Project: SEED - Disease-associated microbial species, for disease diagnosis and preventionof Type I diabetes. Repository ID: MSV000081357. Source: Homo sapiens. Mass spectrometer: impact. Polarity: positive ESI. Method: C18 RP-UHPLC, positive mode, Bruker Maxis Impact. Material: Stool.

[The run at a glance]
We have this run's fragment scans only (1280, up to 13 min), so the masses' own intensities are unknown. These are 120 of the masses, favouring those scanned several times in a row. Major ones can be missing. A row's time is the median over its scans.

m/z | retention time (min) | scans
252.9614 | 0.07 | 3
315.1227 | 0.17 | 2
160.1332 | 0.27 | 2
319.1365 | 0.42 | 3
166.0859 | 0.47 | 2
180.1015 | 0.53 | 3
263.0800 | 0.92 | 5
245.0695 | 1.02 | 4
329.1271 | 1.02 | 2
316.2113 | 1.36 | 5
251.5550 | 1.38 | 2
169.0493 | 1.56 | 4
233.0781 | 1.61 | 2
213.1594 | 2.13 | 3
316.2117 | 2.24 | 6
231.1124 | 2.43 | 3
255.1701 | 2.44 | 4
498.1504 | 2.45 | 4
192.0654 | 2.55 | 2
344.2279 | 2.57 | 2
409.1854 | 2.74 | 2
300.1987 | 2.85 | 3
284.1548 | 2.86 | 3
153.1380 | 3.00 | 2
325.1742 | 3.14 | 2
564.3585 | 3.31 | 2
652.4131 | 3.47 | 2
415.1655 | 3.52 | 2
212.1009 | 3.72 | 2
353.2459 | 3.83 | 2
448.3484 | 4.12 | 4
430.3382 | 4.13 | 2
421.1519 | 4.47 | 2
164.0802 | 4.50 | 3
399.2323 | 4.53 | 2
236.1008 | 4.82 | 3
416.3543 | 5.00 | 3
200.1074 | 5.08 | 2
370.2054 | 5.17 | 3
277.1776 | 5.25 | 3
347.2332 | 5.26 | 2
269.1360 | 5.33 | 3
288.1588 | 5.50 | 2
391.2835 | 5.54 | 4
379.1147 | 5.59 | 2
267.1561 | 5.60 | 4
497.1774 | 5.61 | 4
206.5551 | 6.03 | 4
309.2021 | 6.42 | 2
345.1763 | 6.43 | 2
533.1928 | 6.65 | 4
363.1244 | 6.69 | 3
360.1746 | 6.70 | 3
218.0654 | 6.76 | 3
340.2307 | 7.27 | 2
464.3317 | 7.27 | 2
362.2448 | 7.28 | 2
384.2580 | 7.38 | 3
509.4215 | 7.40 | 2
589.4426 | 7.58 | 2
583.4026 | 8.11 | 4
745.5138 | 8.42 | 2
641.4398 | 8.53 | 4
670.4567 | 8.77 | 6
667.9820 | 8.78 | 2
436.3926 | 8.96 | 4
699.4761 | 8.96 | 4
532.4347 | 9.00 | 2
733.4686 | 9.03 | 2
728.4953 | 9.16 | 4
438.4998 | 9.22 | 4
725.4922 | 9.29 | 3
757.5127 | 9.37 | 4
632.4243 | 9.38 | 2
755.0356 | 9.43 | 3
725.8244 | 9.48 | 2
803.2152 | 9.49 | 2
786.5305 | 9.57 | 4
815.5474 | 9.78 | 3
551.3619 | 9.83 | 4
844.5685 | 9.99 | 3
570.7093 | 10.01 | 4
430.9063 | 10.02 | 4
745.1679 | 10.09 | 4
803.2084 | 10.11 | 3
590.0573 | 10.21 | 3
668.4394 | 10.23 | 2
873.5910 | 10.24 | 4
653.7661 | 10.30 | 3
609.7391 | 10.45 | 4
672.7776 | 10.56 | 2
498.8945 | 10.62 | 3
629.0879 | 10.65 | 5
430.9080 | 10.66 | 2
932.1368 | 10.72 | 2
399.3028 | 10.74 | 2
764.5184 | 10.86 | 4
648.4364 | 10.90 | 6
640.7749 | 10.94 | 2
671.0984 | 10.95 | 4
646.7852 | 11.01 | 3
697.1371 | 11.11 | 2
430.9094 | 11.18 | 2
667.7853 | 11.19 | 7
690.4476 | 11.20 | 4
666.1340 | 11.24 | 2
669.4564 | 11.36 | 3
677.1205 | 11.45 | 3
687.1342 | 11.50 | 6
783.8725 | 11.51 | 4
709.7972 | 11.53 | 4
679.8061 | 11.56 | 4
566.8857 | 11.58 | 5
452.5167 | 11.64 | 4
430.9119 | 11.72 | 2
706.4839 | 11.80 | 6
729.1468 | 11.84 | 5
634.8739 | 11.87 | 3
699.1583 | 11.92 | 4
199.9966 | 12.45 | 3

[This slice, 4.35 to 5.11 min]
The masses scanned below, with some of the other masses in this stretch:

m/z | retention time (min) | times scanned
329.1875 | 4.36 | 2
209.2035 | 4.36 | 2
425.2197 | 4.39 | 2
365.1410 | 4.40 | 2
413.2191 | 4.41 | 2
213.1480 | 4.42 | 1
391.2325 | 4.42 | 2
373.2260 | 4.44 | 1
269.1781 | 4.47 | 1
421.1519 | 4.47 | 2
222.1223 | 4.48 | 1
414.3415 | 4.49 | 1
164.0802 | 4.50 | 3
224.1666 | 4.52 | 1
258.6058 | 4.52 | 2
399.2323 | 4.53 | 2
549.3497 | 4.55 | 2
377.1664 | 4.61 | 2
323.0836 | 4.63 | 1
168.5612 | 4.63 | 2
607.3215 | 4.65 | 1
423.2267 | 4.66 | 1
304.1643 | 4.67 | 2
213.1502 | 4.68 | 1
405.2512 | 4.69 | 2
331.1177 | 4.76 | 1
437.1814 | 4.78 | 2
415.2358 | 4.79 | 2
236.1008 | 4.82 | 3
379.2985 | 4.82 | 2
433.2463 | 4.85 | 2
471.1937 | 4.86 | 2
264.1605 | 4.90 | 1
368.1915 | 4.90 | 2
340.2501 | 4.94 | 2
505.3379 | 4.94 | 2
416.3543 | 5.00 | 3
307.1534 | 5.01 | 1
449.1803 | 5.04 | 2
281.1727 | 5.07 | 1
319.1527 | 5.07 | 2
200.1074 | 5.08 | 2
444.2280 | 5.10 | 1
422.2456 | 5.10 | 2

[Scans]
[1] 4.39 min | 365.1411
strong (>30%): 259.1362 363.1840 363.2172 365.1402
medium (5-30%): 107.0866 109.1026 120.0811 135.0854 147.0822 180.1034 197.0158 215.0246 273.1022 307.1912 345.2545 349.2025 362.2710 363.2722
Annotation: By mass alone: 109.1026 C8H13+, 107.0866 C8H11+. No formula scored well. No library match.

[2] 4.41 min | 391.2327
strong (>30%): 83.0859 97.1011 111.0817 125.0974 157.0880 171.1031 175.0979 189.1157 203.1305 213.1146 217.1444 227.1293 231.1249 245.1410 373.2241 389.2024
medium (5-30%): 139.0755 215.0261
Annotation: Best ion formula, uncertain: C19H35O8+. This scan alone may not settle the call.

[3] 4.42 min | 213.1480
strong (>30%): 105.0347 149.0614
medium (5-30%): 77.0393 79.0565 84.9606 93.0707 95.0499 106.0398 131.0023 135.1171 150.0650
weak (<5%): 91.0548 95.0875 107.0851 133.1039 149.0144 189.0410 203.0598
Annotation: Best ion formula, uncertain: C12H21O3+. This scan alone may not settle the call. Confidence 0.79.
Peak assignments: 77.0393 = C6H5+; 93.0707 = C7H9+; 95.0499 = C6H7O+; 105.0347 = C7H5O+; 107.0851 = C8H11+; 135.1171 = C10H15+

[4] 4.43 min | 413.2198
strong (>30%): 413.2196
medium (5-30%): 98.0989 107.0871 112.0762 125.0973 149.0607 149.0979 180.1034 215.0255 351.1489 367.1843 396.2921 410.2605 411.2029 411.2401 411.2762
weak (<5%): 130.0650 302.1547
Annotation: By mass alone: 125.0973 C8H13O+. No formula scored well. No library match.

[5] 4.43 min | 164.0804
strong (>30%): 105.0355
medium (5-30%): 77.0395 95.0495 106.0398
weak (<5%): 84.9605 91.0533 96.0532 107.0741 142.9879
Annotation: Best ion formula, uncertain: C10H11O2+. What was isolated is the M+1 isotope of that ion.

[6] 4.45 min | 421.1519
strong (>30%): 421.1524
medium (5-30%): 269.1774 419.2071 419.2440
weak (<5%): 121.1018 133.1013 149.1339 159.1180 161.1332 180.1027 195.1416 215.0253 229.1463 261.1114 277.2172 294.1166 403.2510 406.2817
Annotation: By mass alone: 121.1018 C9H13+. No formula scored well. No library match.

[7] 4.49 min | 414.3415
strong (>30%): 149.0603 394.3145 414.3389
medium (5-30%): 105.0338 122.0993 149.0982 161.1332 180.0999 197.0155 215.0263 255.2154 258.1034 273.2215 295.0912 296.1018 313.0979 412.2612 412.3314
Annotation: No formula scored well. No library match.

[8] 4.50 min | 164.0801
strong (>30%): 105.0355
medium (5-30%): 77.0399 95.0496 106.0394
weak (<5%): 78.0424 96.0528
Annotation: Best ion formula, uncertain: C10H11O2+. What was isolated is the M+1 isotope of that ion.

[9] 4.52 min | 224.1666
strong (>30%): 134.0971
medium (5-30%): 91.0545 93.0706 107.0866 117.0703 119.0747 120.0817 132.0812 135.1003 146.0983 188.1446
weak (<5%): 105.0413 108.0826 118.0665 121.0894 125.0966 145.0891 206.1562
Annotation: C13H22NO2+; most likely C13H21NO2 as [M+H]+. No structure assigned. This scan alone may not settle the call. Confidence 0.80.
Peak assignments: 91.0545 = C7H7+; 93.0706 = C7H9+; 107.0866 = C8H11+; 117.0703 = C9H9+; 120.0817 = C8H10N+; 134.0971 = C9H12N+; 188.1446 = C13H18N+

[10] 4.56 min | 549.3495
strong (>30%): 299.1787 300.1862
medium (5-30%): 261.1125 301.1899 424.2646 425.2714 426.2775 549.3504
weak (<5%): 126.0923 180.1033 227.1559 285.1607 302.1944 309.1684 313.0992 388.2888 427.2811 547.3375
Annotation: Best ion formula, uncertain: C32H45N4O4+. This scan alone may not settle the call. Confidence 0.61.
Peak assignments: 299.1787 = C23H23+; 424.2646 = C30H34NO+

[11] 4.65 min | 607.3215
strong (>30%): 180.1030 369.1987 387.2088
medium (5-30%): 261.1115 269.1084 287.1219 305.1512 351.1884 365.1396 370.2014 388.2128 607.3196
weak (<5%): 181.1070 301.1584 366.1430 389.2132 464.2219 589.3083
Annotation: Formula candidates: C31H47N2O10+, score 0.17. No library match.

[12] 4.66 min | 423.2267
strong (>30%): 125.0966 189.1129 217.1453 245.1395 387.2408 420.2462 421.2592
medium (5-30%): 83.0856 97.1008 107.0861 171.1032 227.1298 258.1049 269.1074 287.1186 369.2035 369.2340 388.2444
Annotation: By mass alone: 107.0861 C8H11+, 97.1008 C7H13+, 83.0856 C6H11+. No formula scored well. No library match.

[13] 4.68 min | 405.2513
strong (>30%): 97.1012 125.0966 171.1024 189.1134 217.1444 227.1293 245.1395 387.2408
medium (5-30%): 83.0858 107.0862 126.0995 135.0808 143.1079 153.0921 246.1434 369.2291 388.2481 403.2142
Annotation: Best ion formula, uncertain: C20H37O8+.
Peak assignments: 83.0858 = C6H11+; 97.1012 = C7H13+; 107.0862 = C8H11+; 125.0966 = C8H13O+; 135.0808 = C9H11O+; 143.1079 = C8H15O2+; 153.0921 = C9H13O2+; 171.1024 = C9H15O3+; 189.1134 = C9H17O4+; 217.1444 = C11H21O4+; 227.1293 = C12H19O4+; 245.1395 = C12H21O5+; 369.2291 = C20H33O6+; 387.2408 = C20H35O7+

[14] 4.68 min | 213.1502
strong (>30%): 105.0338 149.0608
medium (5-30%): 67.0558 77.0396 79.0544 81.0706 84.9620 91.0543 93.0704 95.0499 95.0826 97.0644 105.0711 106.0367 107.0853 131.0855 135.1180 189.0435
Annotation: Composition C12H21O3+; not identified further. Confidence 0.99.
Peak assignments: 67.0558 = C5H7+; 77.0396 = C6H5+; 79.0544 = C6H7+; 81.0706 = C6H9+; 91.0543 = C7H7+; 93.0704 = C7H9+; 95.0499 = C6H7O+; 97.0644 = C6H9O+; 105.0338 = C7H5O+; 105.0711 = C8H9+; 107.0853 = C8H11+; 131.0855 = C10H11+; 135.1180 = C10H15+

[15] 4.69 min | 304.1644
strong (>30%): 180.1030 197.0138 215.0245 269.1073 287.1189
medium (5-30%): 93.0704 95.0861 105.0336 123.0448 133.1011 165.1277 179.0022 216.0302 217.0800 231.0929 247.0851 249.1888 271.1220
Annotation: By mass alone: 95.0861 C7H11+, 93.0704 C7H9+. No formula scored well. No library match.

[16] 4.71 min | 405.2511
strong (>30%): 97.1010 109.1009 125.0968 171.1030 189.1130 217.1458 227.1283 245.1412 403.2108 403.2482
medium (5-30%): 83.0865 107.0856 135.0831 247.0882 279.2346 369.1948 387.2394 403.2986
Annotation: Best ion formula, uncertain: C20H37O8+.
Peak assignments: 83.0865 = C6H11+; 97.1010 = C7H13+; 107.0856 = C8H11+; 109.1009 = C8H13+; 125.0968 = C8H13O+; 189.1130 = C9H17O4+; 227.1283 = C12H19O4+; 387.2394 = C20H35O7+

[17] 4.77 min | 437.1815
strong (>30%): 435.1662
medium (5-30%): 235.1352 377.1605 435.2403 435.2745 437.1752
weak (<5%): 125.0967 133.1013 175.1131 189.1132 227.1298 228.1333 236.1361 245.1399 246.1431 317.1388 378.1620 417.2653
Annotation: Best ion formula, uncertain: C20H30NaO9+. This scan alone may not settle the call.

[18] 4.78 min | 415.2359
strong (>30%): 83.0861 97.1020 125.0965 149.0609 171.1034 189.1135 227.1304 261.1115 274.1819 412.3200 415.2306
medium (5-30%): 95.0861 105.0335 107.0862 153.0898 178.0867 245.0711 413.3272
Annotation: Best ion formula, uncertain: C21H35O8+. Confidence 0.76.
Peak assignments: 83.0861 = C6H11+; 95.0861 = C7H11+; 97.1020 = C7H13+; 105.0335 = C7H5O+; 107.0862 = C8H11+; 125.0965 = C8H13O+; 149.0609 = C9H9O2+; 153.0898 = C9H13O2+; 189.1135 = C9H17O4+; 415.2306 = precursor

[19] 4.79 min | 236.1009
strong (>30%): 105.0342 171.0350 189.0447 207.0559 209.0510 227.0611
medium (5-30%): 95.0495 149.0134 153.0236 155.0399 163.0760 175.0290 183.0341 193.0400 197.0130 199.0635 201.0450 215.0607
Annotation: No formula scored well. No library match.

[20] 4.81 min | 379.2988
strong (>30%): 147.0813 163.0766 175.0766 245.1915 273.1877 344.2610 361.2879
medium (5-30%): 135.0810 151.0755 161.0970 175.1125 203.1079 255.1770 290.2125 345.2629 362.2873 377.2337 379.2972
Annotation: Best ion formula, uncertain: C22H39N2O3+. This scan alone may not settle the call. Confidence 0.70.
Peak assignments: 135.0810 = C9H11O+; 147.0813 = C10H11O+; 151.0755 = C9H11O2+; 161.0970 = C11H13O+; 163.0766 = C10H11O2+; 175.0766 = C11H11O2+; 175.1125 = C12H15O+; 203.1079 = C13H15O2+; 245.1915 = C17H25O+; 290.2125 = C18H28NO2+; 344.2610 = C22H34NO2+; 361.2879 = C22H37N2O2+; 379.2972 = precursor

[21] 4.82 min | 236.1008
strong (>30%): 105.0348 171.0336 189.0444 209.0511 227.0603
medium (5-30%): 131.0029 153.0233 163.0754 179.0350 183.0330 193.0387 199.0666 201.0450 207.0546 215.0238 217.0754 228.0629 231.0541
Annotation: No formula scored well. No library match.

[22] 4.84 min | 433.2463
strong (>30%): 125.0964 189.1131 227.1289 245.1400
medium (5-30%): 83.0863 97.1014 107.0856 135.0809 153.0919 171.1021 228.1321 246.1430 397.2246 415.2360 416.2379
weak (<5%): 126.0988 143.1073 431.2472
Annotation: Likely magnesium adduct ion: MgC18H39N3O5S+. Confidence 0.54.

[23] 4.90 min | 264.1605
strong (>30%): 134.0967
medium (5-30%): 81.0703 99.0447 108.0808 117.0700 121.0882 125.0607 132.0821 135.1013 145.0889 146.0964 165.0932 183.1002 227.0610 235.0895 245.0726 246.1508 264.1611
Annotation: Formula C15H21NO3 ([M+H]+), rings plus double bonds: 6. No structure assigned.
Peak assignments: 81.0703 = C6H9+; 99.0447 = C5H7O2+; 108.0808 = C7H10N+; 117.0700 = C9H9+; 125.0607 = C7H9O2+; 132.0821 = C9H10N+; 134.0967 = C9H12N+; 146.0964 = C10H12N+; 183.1002 = C10H15O3+; 246.1508 = C15H20NO2+; 264.1611 = precursor

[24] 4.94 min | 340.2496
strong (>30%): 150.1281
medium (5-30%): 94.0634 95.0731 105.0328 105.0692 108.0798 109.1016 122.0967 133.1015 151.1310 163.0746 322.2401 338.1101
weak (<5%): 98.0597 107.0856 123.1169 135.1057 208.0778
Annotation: C19H34NO4+; most likely C19H33NO4 as [M+H]+. No structure assigned. Confidence 0.86.
Peak assignments: 94.0634 = C6H8N+; 98.0597 = C5H8NO+; 105.0328 = C7H5O+; 105.0692 = C8H9+; 107.0856 = C8H11+; 108.0798 = C7H10N+; 109.1016 = C8H13+; 122.0967 = C8H12N+; 123.1169 = C9H15+; 133.1015 = C10H13+; 150.1281 = C10H16N+; 163.0746 = C10H11O2+; 322.2401 = C19H32NO3+

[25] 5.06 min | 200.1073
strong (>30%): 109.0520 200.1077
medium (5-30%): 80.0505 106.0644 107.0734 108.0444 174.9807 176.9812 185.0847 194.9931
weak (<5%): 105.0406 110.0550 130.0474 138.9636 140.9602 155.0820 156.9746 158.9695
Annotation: C13H14NO+; most likely C13H13NO as [M+H]+. No structure assigned. Confidence 0.96. Likely class: Benzene and substituted derivatives.
Peak assignments: 80.0505 = C5H6N+; 106.0644 = C7H8N+; 108.0444 = C6H6NO+; 200.1077 = precursor

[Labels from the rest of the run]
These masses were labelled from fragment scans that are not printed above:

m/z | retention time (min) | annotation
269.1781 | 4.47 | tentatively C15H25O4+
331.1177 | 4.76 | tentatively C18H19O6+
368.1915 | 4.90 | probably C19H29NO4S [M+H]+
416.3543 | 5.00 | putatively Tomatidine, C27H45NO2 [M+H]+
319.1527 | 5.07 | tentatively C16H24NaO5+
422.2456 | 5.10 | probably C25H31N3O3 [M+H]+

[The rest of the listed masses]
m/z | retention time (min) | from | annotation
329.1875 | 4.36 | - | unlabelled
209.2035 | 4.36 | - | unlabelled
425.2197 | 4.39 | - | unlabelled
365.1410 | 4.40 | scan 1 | unlabelled
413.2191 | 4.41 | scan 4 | unlabelled
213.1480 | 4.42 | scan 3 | tentatively C12H21O3+
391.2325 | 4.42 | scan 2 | tentatively C19H35O8+
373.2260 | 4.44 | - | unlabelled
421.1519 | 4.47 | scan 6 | unlabelled
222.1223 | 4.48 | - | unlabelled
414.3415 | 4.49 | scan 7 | unlabelled
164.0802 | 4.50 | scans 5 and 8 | perhaps an isotope peak of C10H11O2+
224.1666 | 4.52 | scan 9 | probably C13H21NO2 [M+H]+
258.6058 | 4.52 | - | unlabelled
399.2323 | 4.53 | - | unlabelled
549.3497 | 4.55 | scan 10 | tentatively C32H45N4O4+
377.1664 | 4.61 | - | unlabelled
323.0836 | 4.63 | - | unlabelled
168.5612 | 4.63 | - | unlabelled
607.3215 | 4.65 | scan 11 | unlabelled
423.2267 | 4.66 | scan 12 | unlabelled
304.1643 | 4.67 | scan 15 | unlabelled
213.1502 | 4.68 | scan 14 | C12H21O3+
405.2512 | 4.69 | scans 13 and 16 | tentatively C20H37O8+
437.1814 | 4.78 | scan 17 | tentatively C20H30NaO9+
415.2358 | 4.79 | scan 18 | tentatively C21H35O8+
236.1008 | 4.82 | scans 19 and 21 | unlabelled
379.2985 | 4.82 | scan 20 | tentatively C22H39N2O3+
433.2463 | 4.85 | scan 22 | probably a magnesium adduct ion
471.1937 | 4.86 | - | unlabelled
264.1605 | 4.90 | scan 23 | probably C15H21NO3 [M+H]+
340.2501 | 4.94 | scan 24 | probably C19H33NO4 [M+H]+
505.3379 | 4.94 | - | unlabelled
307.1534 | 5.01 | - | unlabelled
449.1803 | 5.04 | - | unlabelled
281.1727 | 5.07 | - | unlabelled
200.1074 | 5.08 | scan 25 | probably C13H13NO [M+H]+
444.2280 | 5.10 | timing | probably [M+Na]+ of the molecule that gives 422.2456 (C25H31N3O3)

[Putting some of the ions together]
- At 5.10 min, 2 masses probably come from one molecule, C25H31N3O3: 422.2456 [M+H]+ and 444.2280 [M+Na]+.